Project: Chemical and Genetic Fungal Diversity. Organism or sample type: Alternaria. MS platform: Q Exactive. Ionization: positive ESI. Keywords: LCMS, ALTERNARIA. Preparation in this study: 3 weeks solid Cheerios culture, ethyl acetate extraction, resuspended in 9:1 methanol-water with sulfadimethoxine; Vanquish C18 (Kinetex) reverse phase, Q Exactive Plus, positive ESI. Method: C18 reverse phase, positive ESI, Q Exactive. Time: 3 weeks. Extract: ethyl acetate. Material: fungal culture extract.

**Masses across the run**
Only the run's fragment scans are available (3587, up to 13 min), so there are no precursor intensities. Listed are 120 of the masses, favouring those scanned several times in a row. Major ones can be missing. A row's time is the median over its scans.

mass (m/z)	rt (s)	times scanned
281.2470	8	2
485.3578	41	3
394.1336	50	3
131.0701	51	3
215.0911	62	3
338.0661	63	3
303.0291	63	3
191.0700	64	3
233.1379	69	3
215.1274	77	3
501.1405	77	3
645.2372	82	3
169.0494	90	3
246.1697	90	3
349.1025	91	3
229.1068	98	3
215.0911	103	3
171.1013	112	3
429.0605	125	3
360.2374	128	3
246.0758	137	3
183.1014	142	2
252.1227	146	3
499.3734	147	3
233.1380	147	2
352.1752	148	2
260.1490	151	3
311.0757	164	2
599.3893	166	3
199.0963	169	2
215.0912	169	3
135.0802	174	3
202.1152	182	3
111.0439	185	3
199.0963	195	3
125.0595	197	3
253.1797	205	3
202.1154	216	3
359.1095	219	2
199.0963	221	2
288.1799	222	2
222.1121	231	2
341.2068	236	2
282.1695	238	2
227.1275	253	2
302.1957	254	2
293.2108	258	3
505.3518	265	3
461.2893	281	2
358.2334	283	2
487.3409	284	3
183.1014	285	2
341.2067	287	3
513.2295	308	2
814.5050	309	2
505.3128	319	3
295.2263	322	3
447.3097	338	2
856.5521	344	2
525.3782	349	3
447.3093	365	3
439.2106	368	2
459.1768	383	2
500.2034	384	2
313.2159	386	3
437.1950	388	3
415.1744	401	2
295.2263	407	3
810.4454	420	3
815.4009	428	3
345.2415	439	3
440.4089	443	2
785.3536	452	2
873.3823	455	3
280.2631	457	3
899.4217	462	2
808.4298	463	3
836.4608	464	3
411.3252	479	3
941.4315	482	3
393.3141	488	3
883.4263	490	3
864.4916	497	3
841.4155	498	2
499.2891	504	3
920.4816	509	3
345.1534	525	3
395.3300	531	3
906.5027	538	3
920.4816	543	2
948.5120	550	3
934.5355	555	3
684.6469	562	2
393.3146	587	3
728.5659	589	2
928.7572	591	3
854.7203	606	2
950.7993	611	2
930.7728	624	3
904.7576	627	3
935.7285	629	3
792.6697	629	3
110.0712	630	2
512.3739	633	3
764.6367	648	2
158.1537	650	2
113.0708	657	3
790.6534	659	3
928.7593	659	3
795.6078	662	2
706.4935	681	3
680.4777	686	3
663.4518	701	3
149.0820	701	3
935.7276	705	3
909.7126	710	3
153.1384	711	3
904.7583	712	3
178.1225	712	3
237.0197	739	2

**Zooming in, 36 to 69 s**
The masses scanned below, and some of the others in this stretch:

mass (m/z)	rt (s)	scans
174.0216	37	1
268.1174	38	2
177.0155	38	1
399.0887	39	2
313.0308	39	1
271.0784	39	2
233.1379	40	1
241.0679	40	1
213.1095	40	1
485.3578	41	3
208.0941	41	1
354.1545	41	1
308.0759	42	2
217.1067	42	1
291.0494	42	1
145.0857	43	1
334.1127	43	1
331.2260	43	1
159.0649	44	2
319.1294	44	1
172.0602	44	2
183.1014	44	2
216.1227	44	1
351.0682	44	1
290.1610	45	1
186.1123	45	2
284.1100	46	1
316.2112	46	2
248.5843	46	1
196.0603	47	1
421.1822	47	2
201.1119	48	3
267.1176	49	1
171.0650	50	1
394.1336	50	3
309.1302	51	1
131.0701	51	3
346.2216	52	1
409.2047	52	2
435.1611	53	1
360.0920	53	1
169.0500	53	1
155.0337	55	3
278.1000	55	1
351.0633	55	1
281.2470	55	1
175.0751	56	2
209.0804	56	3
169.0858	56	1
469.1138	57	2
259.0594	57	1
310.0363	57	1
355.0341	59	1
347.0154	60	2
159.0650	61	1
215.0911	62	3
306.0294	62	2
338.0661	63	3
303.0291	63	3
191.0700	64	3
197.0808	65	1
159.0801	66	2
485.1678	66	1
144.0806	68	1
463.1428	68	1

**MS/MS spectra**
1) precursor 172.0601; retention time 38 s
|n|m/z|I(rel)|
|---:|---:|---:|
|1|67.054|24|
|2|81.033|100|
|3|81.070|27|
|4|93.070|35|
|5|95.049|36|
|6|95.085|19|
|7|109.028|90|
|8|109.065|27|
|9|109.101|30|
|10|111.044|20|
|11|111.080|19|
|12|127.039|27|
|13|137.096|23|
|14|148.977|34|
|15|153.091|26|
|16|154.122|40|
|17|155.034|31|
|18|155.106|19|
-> C7H10NO4+; most likely C7H6O4 as [M+NH4]+. No structure assigned.
Fragment ions: m/z 67.054 C5H7+; m/z 81.033 C5H5O+ loss of C2H5NO3; m/z 81.070 C6H9+ loss of CHNO4; m/z 95.049 C6H7O+ loss of CH3NO3; m/z 109.028 C6H5O2+ loss of CH5NO2; m/z 111.044 C6H7O2+ loss of CH3NO2; m/z 127.039 C6H7O3+ loss of CH3NO; m/z 155.034 C7H7O4+ loss of NH3

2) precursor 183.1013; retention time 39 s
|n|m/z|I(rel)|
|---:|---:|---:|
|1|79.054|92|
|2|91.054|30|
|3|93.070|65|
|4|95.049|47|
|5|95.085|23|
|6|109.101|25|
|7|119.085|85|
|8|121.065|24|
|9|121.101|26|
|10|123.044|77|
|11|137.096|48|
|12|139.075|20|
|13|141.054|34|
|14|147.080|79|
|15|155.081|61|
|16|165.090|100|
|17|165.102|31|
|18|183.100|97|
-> The ion is C10H15O3+.
Fragment ions: m/z 79.054 C6H7+; m/z 91.054 C7H7+ loss of C3H8O3; m/z 93.070 C7H9+ loss of C3H6O3; m/z 95.049 C6H7O+ loss of C4H8O2; m/z 95.085 C7H11+ loss of C3H4O3; m/z 109.101 C8H13+ loss of C2H2O3; m/z 119.085 C9H11+ loss of CH2O2 + H2O; m/z 121.065 C8H9O+ loss of C2H6O2; m/z 123.044 C7H7O2+ loss of C3H8O; m/z 137.096 C9H13O+ loss of CH2O2; m/z 139.075 C8H11O2+ loss of C2H4O; m/z 141.054 C7H9O3+ loss of C3H6; m/z 147.080 C10H11O+ loss of 2 H2O; m/z 165.090 C10H13O2+ loss of H2O; m/z 183.100 precursor

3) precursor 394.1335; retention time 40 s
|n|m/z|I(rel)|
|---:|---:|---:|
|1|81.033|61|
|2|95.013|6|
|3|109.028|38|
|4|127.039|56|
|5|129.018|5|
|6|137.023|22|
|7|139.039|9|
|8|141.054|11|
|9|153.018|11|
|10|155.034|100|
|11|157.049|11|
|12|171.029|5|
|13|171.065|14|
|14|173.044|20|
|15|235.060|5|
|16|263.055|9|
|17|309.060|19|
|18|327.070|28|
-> The ion is C15H24NO11+.
Fragment ions: m/z 81.033 C5H5O+; m/z 95.013 C5H3O2+; m/z 109.028 C6H5O2+; m/z 127.039 C6H7O3+; m/z 129.018 C5H5O4+; m/z 137.023 C7H5O3+; m/z 139.039 C7H7O3+; m/z 141.054 C7H9O3+; m/z 153.018 C7H5O4+; m/z 155.034 C7H7O4+; m/z 157.049 C7H9O4+; m/z 171.029 C7H7O5+; m/z 171.065 C8H11O4+; m/z 173.044 C7H9O5+; m/z 235.060 C12H11O5+; m/z 263.055 C13H11O6+; m/z 309.060 C14H13O8+; m/z 327.070 C14H15O9+

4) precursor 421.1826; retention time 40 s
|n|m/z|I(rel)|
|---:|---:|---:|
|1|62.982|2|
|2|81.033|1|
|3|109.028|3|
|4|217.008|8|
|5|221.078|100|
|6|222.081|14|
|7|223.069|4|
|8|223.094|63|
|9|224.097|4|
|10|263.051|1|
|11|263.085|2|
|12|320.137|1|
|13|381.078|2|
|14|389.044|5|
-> C20H30NaO8+; most likely C20H30O8 as [M+Na]+. No structure assigned. Class: Macrolides and analogues.
Fragment ions: m/z 221.078 C10H14NaO4+; m/z 223.094 C10H16NaO4+
Chance of each structure for C20H30O8 [M+Na]+: CC(O)CC1CCC(=O)C=CC(=O)OC(CC(C)O)CCC(O)C=CC(=O)O1 (in silico): 0.17; something else: 0.83

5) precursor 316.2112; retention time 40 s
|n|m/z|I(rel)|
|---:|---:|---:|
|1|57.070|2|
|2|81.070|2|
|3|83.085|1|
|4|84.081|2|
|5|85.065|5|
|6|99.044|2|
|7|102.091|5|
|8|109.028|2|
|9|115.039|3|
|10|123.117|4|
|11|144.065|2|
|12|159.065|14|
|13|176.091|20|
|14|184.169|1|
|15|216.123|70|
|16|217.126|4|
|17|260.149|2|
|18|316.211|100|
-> Tentatively COC(=O)CCC(=O)OCCN1C(C)(C)CC(O)CC1(C)C (C16H29NO5, [M+H]+).
Fragment ions: m/z 85.065 C5H9O+; m/z 102.091 C5H12NO+; m/z 115.039 C5H7O3+; m/z 123.117 C9H15+; m/z 159.065 C7H11O4+; m/z 176.091 C7H14NO4+; m/z 216.123 C10H18NO4+; m/z 316.211 precursor
Chance of each structure for C16H29NO5 [M+H]+: COC(=O)CCC(=O)OCCN1C(C)(C)CC(O)CC1(C)C: 0.65; C=C(CC(=O)OC)OOCCN1C(C)(C)CC(O)CC1(C)C: 0.06; COC(=O)CCC(=O)OCCN1C(C)(C)CCC(O)C1(C)C: 0.03; something else: 0.26

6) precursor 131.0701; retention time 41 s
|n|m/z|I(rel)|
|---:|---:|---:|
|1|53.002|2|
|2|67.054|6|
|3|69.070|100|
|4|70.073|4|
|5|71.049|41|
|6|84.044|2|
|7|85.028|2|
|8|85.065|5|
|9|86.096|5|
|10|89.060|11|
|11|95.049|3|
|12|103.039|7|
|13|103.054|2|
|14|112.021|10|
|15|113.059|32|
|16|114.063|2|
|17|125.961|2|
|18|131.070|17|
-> [M+H]+, C6H10O3, CC1(O)CCOC(=O)C1, Mevalolactone [level 2].
Fragment ions: m/z 53.002 C3HO+; m/z 67.054 C5H7+ loss of CH2O2 + H2O; m/z 69.070 C5H9+ loss of CH2O3; m/z 71.049 C4H7O+ loss of C2H4O2; m/z 85.028 C4H5O2+ loss of C2H6O; m/z 85.065 C5H9O+ loss of CH2O2; m/z 89.060 C4H9O2+ loss of C2H2O; m/z 95.049 C6H7O+ loss of 2 H2O; m/z 103.039 C4H7O3+ loss of C2H4; m/z 113.059 C6H9O2+ loss of H2O; m/z 131.070 precursor

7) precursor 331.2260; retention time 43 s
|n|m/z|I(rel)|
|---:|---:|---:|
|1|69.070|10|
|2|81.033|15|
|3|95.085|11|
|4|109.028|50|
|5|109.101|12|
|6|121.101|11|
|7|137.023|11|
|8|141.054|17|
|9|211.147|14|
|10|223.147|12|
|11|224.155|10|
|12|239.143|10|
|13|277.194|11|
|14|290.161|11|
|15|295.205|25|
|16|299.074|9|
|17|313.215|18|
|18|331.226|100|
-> The ion is C21H31O3+.
Fragment ions: m/z 69.070 C5H9+; m/z 81.033 C5H5O+; m/z 95.085 C7H11+; m/z 109.028 C6H5O2+; m/z 109.101 C8H13+; m/z 137.023 C7H5O3+; m/z 141.054 C7H9O3+; m/z 211.147 C16H19+; m/z 224.155 C17H20+•; m/z 277.194 C21H25+ loss of 3 H2O; m/z 295.205 C21H27O+ loss of 2 H2O; m/z 313.215 C21H29O2+ loss of H2O; m/z 331.226 precursor

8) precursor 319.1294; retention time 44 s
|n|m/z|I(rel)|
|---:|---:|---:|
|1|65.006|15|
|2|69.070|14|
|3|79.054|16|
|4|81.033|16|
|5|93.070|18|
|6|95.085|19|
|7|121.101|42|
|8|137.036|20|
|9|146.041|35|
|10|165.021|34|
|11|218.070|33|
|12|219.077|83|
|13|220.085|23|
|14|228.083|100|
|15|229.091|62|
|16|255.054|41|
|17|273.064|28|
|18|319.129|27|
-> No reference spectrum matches. No confident formula. Small ions: 95.085 C7H11+, 93.070 C7H9+, 81.033 C5H5O+, 79.054 C6H7+, 69.070 C5H9+.

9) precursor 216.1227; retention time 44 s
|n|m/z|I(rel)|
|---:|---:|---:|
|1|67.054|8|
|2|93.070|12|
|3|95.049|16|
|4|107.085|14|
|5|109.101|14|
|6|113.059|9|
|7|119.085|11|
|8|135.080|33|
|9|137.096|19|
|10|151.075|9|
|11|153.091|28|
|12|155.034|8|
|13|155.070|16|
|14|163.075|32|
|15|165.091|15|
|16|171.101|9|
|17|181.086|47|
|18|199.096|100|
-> The ion is C10H18NO4+.
Fragment ions: m/z 67.054 C5H7+; m/z 93.070 C7H9+; m/z 95.049 C6H7O+; m/z 107.085 C8H11+; m/z 109.101 C8H13+; m/z 113.059 C6H9O2+; m/z 119.085 C9H11+; m/z 135.080 C9H11O+; m/z 137.096 C9H13O+ loss of CH5NO3; m/z 151.075 C9H11O2+; m/z 153.091 C9H13O2+ loss of CH5NO2; m/z 155.070 C8H11O3+ loss of C2H7NO; m/z 163.075 C10H11O2+ loss of 2 H2O + NH3; m/z 171.101 C9H15O3+ loss of CH3NO; m/z 181.086 C10H13O3+ loss of H2O + NH3; m/z 199.096 C10H15O4+ loss of NH3

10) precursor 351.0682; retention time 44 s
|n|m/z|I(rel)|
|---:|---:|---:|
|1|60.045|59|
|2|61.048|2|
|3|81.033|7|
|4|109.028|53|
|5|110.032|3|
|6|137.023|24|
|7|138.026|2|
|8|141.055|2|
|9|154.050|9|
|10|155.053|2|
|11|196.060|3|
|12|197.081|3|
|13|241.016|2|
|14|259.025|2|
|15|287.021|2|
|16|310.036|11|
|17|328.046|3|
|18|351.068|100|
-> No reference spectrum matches. No confident formula. Small ions: 154.050 C7H8NO3+, 109.028 C6H5O2+, 81.033 C5H5O+, 60.045 C2H6NO+.

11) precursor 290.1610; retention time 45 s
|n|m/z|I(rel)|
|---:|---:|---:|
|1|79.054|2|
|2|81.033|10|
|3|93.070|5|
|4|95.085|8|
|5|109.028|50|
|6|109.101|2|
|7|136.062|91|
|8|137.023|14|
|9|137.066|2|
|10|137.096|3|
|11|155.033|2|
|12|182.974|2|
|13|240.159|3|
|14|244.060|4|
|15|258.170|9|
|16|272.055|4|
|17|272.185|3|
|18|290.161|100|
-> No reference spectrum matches. No confident formula. Small ions: 136.062 C5H6N5+, 95.085 C7H11+, 93.070 C7H9+, 81.033 C5H5O+. Commonly read as 136.062 (protonated adenine), though other structures fit.

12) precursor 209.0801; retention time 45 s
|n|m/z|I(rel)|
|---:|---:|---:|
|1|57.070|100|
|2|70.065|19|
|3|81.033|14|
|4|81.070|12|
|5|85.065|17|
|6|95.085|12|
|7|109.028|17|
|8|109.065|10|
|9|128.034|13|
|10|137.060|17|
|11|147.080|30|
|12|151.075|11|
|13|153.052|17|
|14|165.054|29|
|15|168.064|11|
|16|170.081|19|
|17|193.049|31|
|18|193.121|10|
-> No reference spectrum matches. No confident formula. Small ions: 137.060 C8H9O2+, 109.065 C7H9O+, 109.028 C6H5O2+, 95.085 C7H11+, 85.065 C5H9O+, 81.070 C6H9+, 81.033 C5H5O+, 70.065 C4H8N+, 57.070 C4H9+. Commonly read as 70.065 (proline immonium), though other structures fit.

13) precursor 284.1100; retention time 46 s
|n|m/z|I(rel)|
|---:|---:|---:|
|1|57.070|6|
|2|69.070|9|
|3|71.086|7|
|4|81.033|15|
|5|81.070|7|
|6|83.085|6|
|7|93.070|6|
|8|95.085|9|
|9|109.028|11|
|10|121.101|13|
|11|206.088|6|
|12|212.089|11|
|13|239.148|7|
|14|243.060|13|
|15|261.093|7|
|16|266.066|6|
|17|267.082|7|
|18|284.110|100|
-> The ion is C11H19NNaO6+. Another ion of the same compound would help confirm this.
Fragment ions: m/z 57.070 C4H9+; m/z 69.070 C5H9+; m/z 71.086 C5H11+; m/z 81.033 C5H5O+; m/z 81.070 C6H9+; m/z 83.085 C6H11+; m/z 93.070 C7H9+; m/z 95.085 C7H11+; m/z 109.028 C6H5O2+; m/z 212.089 C8H15NNaO4+ loss of C3H4O2; m/z 284.110 precursor

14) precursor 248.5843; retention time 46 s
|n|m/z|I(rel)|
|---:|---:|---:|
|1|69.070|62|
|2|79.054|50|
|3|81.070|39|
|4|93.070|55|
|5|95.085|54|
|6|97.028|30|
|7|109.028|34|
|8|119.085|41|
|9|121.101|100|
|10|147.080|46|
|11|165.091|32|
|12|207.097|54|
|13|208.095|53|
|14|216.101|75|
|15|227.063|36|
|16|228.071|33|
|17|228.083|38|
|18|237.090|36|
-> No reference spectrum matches. No confident formula.

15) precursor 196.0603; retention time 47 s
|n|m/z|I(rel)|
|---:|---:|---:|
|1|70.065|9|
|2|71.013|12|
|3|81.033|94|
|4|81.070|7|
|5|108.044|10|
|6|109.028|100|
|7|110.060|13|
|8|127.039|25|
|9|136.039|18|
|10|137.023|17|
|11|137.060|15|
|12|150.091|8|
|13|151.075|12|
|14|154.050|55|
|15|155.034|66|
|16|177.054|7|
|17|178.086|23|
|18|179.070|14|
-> The ion is C9H10NO4+.
Fragment ions: m/z 71.013 C3H3O2+; m/z 81.033 C5H5O+; m/z 81.070 C6H9+; m/z 108.044 C6H6NO+ loss of C3H4O3; m/z 109.028 C6H5O2+ loss of C3H5NO2; m/z 110.060 C6H8NO+ loss of C3H2O3; m/z 127.039 C6H7O3+ loss of C3H3NO; m/z 136.039 C7H6NO2+ loss of C2H4O2; m/z 137.023 C7H5O3+ loss of C2H5NO; m/z 137.060 C8H9O2+ loss of CHNO2; m/z 154.050 C7H8NO3+ loss of C2H2O; m/z 155.034 C7H7O4+ loss of C2H3N

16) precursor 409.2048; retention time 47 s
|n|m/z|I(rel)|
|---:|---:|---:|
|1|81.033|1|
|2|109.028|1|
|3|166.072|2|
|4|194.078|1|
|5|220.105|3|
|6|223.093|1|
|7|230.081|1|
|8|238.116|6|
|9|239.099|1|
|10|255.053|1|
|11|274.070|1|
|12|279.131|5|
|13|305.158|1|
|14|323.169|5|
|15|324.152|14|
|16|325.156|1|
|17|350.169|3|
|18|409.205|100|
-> Ion formula probably C17H30N4NaO6+.
Fragment ions: m/z 81.033 C5H5O+; m/z 109.028 C6H5O2+; m/z 194.078 C8H13NNaO3+; m/z 220.105 C9H15N3NaO2+; m/z 223.093 C10H16NaO4+; m/z 238.116 C9H17N3NaO3+; m/z 239.099 C9H16N2NaO4+; m/z 279.131 C12H20N2NaO4+; m/z 305.158 C13H22N4NaO3+; m/z 323.169 C13H24N4NaO4+ loss of C4H6O2; m/z 324.152 C13H23N3NaO5+ loss of C4H7NO; m/z 350.169 C15H25N3NaO5+ loss of C2H5NO; m/z 409.205 precursor

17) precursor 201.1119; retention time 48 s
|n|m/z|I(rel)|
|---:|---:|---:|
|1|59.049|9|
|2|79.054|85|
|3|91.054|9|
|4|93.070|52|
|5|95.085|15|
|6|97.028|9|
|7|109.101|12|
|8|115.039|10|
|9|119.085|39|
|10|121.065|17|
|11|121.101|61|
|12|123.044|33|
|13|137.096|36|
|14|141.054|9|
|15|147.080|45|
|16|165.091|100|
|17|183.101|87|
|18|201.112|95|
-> C10H17O4+; most likely C10H16O4 as [M+H]+. No structure assigned.
Fragment ions: m/z 59.049 C3H7O+; m/z 79.054 C6H7+; m/z 91.054 C7H7+; m/z 93.070 C7H9+; m/z 95.085 C7H11+; m/z 97.028 C5H5O2+; m/z 109.101 C8H13+ loss of C2H4O4; m/z 115.039 C5H7O3+ loss of C5H10O; m/z 119.085 C9H11+; m/z 121.065 C8H9O+; m/z 123.044 C7H7O2+; m/z 137.096 C9H13O+ loss of CH2O2 + H2O; m/z 141.054 C7H9O3+ loss of C3H8O; m/z 147.080 C10H11O+ loss of 3 H2O; m/z 165.091 C10H13O2+ loss of 2 H2O; m/z 183.101 C10H15O3+ loss of H2O; m/z 201.112 precursor

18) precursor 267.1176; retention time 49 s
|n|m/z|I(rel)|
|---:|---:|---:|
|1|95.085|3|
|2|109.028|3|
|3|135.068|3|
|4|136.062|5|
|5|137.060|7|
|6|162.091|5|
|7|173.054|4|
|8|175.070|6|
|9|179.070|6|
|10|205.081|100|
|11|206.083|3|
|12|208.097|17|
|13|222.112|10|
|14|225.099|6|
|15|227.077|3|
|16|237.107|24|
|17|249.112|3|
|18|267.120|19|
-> C8H16N6NaO3+; most likely C8H16N6O3 as [M+Na]+. No structure assigned. A better scan would help confirm this.
Fragment ions: m/z 136.062 C5H6N5+; m/z 205.081 C6H10N6NaO+ loss of C2H6O2; m/z 237.107 C7H14N6NaO2+ loss of CH2O; m/z 267.120 precursor
Chance of each structure for C8H16N6O3 [M+Na]+: COCN(COC)c1nc(N)nc(NCO)n1: 0.34; COCNc1nc(NCO)nc(NCOC)n1: 0.07; COCNc1nc(N)nc(N(CO)COC)n1: 0.04; something else: 0.55

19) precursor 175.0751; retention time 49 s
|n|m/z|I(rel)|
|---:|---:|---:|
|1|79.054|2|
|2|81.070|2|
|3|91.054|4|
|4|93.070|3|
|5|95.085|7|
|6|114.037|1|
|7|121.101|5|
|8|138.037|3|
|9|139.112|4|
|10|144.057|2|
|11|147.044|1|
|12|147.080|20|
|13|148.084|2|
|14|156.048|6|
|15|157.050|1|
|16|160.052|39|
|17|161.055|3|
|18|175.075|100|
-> C11H11O2+; most likely C11H10O2 as [M+H]+. No structure assigned.
Fragment ions: m/z 79.054 C6H7+ loss of C5H4O2; m/z 91.054 C7H7+ loss of C4H4O2; m/z 93.070 C7H9+ loss of C4H2O2; m/z 147.080 C10H11O+ loss of CO; m/z 160.052 C10H8O2+•; m/z 175.075 precursor
Chance of each structure for C11H10O2 [M+H]+: 4-Methoxy-1-naphthol, COc1ccc(O)c2ccccc12: 0.27; something else: 0.73

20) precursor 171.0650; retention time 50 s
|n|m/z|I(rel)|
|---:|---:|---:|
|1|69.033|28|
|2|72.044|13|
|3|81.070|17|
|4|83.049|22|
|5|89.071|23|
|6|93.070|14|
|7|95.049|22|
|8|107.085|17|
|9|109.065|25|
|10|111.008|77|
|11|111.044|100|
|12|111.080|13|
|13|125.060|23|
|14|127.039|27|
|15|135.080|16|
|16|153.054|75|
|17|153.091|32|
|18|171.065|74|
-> C8H11O4+; most likely C8H10O4 as [M+H]+. No structure assigned.
Fragment ions: m/z 69.033 C4H5O+; m/z 81.070 C6H9+ loss of C2H2O4; m/z 83.049 C5H7O+ loss of C3H4O3; m/z 93.070 C7H9+ loss of CH2O4; m/z 95.049 C6H7O+ loss of C2H4O3; m/z 109.065 C7H9O+ loss of CH2O3; m/z 111.008 C5H3O3+ loss of C3H8O; m/z 111.044 C6H7O2+ loss of C2H4O2; m/z 125.060 C7H9O2+ loss of CH2O2; m/z 127.039 C6H7O3+ loss of C2H4O; m/z 153.054 C8H9O3+ loss of H2O; m/z 171.065 precursor
Chance of each structure for C8H10O4 [M+H]+: 4-hydroxy-6-(2-hydroxypropyl)pyran-2-one, CC(O)Cc1cc(O)cc(=O)o1 (in silico): 0.11; COc1cc(=O)occ1C(C)O (in silico): 0.04; 3-acetyl-6-methyloxane-2,4-dione, CC(=O)C1C(=O)CC(C)OC1=O: 0.04; something else: 0.81

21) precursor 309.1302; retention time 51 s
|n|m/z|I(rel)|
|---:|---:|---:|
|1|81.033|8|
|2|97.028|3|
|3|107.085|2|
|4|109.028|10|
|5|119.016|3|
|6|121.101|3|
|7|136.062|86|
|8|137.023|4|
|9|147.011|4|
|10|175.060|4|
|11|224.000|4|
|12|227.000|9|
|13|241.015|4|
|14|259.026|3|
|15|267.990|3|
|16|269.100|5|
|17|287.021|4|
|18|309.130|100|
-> The ion is C14H22NaO6+. Another ion of the same compound would help confirm this.

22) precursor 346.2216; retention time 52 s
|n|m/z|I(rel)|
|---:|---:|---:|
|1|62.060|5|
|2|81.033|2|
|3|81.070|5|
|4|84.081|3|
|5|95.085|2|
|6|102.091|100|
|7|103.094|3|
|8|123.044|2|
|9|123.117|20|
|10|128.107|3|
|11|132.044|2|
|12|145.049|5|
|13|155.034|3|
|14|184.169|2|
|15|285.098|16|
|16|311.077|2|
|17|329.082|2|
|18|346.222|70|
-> C17H32NO6+; most likely C17H31NO6 as [M+H]+. No structure assigned.
Fragment ions: m/z 62.060 C2H8NO+; m/z 81.070 C6H9+; m/z 102.091 C5H12NO+; m/z 123.117 C9H15+; m/z 145.049 C6H9O4+; m/z 346.222 precursor
Chance of each structure for C17H31NO6 [M+H]+: CC1(C)CC(OC(=O)CCC(=O)OCCO)CC(C)(C)N1CCO (in silico): 0.16; CC1(C)CC(OCCOC(=O)CCC(=O)O)CC(C)(C)N1CCO (in silico): 0.05; something else: 0.79

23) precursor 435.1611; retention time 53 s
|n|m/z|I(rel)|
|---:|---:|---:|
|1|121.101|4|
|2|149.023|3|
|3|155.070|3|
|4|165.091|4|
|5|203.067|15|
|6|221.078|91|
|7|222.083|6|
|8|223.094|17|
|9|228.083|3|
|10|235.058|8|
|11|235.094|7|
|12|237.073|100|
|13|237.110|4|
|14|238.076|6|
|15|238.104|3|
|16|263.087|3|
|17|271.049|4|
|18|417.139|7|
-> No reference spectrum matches. No confident formula.

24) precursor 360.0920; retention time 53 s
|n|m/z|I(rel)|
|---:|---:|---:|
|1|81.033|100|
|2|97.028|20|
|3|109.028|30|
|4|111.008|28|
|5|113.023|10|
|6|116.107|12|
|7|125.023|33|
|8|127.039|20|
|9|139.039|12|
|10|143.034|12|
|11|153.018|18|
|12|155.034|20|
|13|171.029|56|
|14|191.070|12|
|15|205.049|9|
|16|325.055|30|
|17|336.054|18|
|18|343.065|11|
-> Ion formula probably C14H18NO10+.
Fragment ions: m/z 81.033 C5H5O+; m/z 97.028 C5H5O2+; m/z 109.028 C6H5O2+; m/z 111.008 C5H3O3+; m/z 113.023 C5H5O3+; m/z 125.023 C6H5O3+; m/z 127.039 C6H7O3+; m/z 139.039 C7H7O3+; m/z 143.034 C6H7O4+; m/z 153.018 C7H5O4+; m/z 155.034 C7H7O4+; m/z 171.029 C7H7O5+; m/z 191.070 C11H11O3+; m/z 205.049 C11H9O4+; m/z 325.055 C14H13O9+ loss of H2O + NH3; m/z 343.065 C14H15O10+ loss of NH3

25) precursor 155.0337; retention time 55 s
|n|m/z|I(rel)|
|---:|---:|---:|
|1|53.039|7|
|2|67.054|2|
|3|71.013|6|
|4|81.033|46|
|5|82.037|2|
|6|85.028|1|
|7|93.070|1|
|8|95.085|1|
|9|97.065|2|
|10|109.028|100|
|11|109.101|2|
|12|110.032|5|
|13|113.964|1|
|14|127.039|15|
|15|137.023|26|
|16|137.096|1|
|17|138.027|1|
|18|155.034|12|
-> The ion is C7H7O4+.
Fragment ions: m/z 53.039 C4H5+; m/z 71.013 C3H3O2+ loss of C4H4O2; m/z 81.033 C5H5O+ loss of C2H2O3; m/z 109.028 C6H5O2+ loss of CH2O2; m/z 127.039 C6H7O3+ loss of CO; m/z 137.023 C7H5O3+ loss of H2O; m/z 155.034 precursor

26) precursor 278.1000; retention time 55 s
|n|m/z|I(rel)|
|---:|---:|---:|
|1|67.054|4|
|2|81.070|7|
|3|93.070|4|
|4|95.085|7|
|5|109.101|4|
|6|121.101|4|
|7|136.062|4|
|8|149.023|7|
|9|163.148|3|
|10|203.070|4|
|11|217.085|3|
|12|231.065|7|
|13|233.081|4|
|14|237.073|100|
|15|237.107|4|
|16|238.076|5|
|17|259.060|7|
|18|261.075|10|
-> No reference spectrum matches. Formula candidates: C12H17NNaO5+, score 0.09; C18H16NS+, score 0.09. Small ions: 95.085 C7H11+, 81.070 C6H9+.

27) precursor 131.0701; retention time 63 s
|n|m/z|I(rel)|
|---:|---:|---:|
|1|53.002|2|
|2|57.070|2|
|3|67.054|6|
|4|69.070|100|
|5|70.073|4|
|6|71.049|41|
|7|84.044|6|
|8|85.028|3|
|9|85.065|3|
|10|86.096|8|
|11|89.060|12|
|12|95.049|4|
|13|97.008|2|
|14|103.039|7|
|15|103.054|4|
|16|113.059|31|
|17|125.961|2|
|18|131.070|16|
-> Neutral formula C6H10O3 ([M+H]+); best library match Mevalolactone, SMILES C1CC(C)(O)CC(=O)O1.
Fragment ions: m/z 53.002 C3HO+; m/z 67.054 C5H7+ loss of CH2O2 + H2O; m/z 69.070 C5H9+ loss of CH2O3; m/z 71.049 C4H7O+ loss of C2H4O2; m/z 85.028 C4H5O2+ loss of C2H6O; m/z 85.065 C5H9O+ loss of CH2O2; m/z 89.060 C4H9O2+ loss of C2H2O; m/z 95.049 C6H7O+ loss of 2 H2O; m/z 103.039 C4H7O3+ loss of C2H4; m/z 113.059 C6H9O2+ loss of H2O; m/z 131.070 precursor

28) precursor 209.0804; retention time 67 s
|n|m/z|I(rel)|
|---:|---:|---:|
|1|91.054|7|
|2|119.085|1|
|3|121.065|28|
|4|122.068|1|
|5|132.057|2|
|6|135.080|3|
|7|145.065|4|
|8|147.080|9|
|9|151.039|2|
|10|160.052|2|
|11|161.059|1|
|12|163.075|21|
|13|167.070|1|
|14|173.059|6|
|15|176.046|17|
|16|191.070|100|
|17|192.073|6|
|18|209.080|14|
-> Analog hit: 1-[4-hydroxy-3-(2-hydroxyethyl)phenyl]ethanone | CC(=O)c1ccc(O)c(CCO)c1 | [M+H]+ | delta +27.9949 | +CO. Formula C11H12O4, [M+H]+. The formula is firmer than the structure.
Fragment ions: m/z 91.054 C7H7+; m/z 121.065 C8H9O+ loss of C3H4O3; m/z 135.080 C9H11O+ loss of C2H2O3; m/z 145.065 C10H9O+ loss of CH2O2 + H2O; m/z 163.075 C10H11O2+ loss of CH2O2; m/z 173.059 C11H9O2+ loss of 2 H2O; m/z 176.046 C10H8O3+•; m/z 191.070 C11H11O3+ loss of H2O; m/z 209.080 precursor

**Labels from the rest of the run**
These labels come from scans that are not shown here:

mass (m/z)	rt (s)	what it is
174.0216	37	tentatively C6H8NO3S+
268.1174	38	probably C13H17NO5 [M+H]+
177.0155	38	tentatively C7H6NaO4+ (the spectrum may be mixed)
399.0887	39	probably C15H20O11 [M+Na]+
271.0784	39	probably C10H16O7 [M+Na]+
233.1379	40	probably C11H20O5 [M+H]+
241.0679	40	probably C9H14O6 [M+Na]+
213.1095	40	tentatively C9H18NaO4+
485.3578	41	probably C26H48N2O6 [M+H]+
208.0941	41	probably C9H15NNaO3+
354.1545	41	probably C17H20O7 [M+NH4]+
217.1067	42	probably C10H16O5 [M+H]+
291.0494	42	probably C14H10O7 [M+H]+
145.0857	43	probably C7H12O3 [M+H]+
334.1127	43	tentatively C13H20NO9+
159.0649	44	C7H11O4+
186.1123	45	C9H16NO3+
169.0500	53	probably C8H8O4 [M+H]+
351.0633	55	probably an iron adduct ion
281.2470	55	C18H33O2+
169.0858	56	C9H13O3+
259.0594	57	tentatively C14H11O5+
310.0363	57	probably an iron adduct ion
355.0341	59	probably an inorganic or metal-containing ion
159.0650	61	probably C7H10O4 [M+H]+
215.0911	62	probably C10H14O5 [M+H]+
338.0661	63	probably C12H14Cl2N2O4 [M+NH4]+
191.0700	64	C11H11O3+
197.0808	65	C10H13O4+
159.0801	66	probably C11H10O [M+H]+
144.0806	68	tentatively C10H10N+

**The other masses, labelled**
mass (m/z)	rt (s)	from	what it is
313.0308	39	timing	probably [M+Na]+ of the molecule that gives 291.0494 (C14H10O7)
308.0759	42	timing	probably [M+NH4]+ of the molecule that gives 291.0494 (C14H10O7)
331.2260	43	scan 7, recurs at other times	C21H31O3+ (perhaps background, or a peak's tail)
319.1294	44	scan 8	unlabelled
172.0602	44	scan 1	probably C7H6O4 [M+NH4]+
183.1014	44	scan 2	C10H15O3+
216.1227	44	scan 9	C10H18NO4+
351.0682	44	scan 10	unlabelled
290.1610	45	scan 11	unlabelled
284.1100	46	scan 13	probably C11H19NNaO6+
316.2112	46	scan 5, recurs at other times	tentatively COC(=O)CCC(=O)OCCN1C(C)(C)CC(O)CC1(C)C, C16H29NO5 [M+H]+, usually a lab contaminant (perhaps background, or a peak's tail)
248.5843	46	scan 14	unlabelled
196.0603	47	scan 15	C9H10NO4+
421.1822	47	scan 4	probably C20H30O8 [M+Na]+
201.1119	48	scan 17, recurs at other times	probably C10H16O4 [M+H]+ (perhaps background, or a peak's tail)
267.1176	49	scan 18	probably C8H16N6O3 [M+Na]+
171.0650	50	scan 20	probably C8H10O4 [M+H]+
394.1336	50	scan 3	C15H24NO11+
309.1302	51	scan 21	probably C14H22NaO6+
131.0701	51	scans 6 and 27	putatively Mevalolactone, C6H10O3 [M+H]+
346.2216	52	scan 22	probably C17H31NO6 [M+H]+
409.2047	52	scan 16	tentatively C17H30N4NaO6+
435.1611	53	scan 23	unlabelled
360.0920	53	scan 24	tentatively C14H18NO10+
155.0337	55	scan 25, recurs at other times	C7H7O4+ (perhaps background, or a peak's tail)
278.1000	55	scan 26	unlabelled
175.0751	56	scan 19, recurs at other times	probably C11H10O2 [M+H]+ (perhaps background, or a peak's tail)
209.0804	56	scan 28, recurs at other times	probably C11H12O4 [M+H]+ (perhaps background, or a peak's tail)
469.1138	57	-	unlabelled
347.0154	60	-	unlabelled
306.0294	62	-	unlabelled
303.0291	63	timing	probably [M+H-H2O]+ of the molecule that gives 338.0661 (C12H14Cl2N2O4)
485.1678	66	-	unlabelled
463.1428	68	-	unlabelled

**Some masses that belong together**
- At 42 s, 3 masses probably come from one molecule, C14H10O7: 291.0494 [M+H]+, 313.0308 [M+Na]+ and 308.0759 [M+NH4]+.
- At 63 s, 2 masses probably come from one molecule, C12H14Cl2N2O4: 338.0661 [M+NH4]+ and 303.0291 [M+H-H2O]+.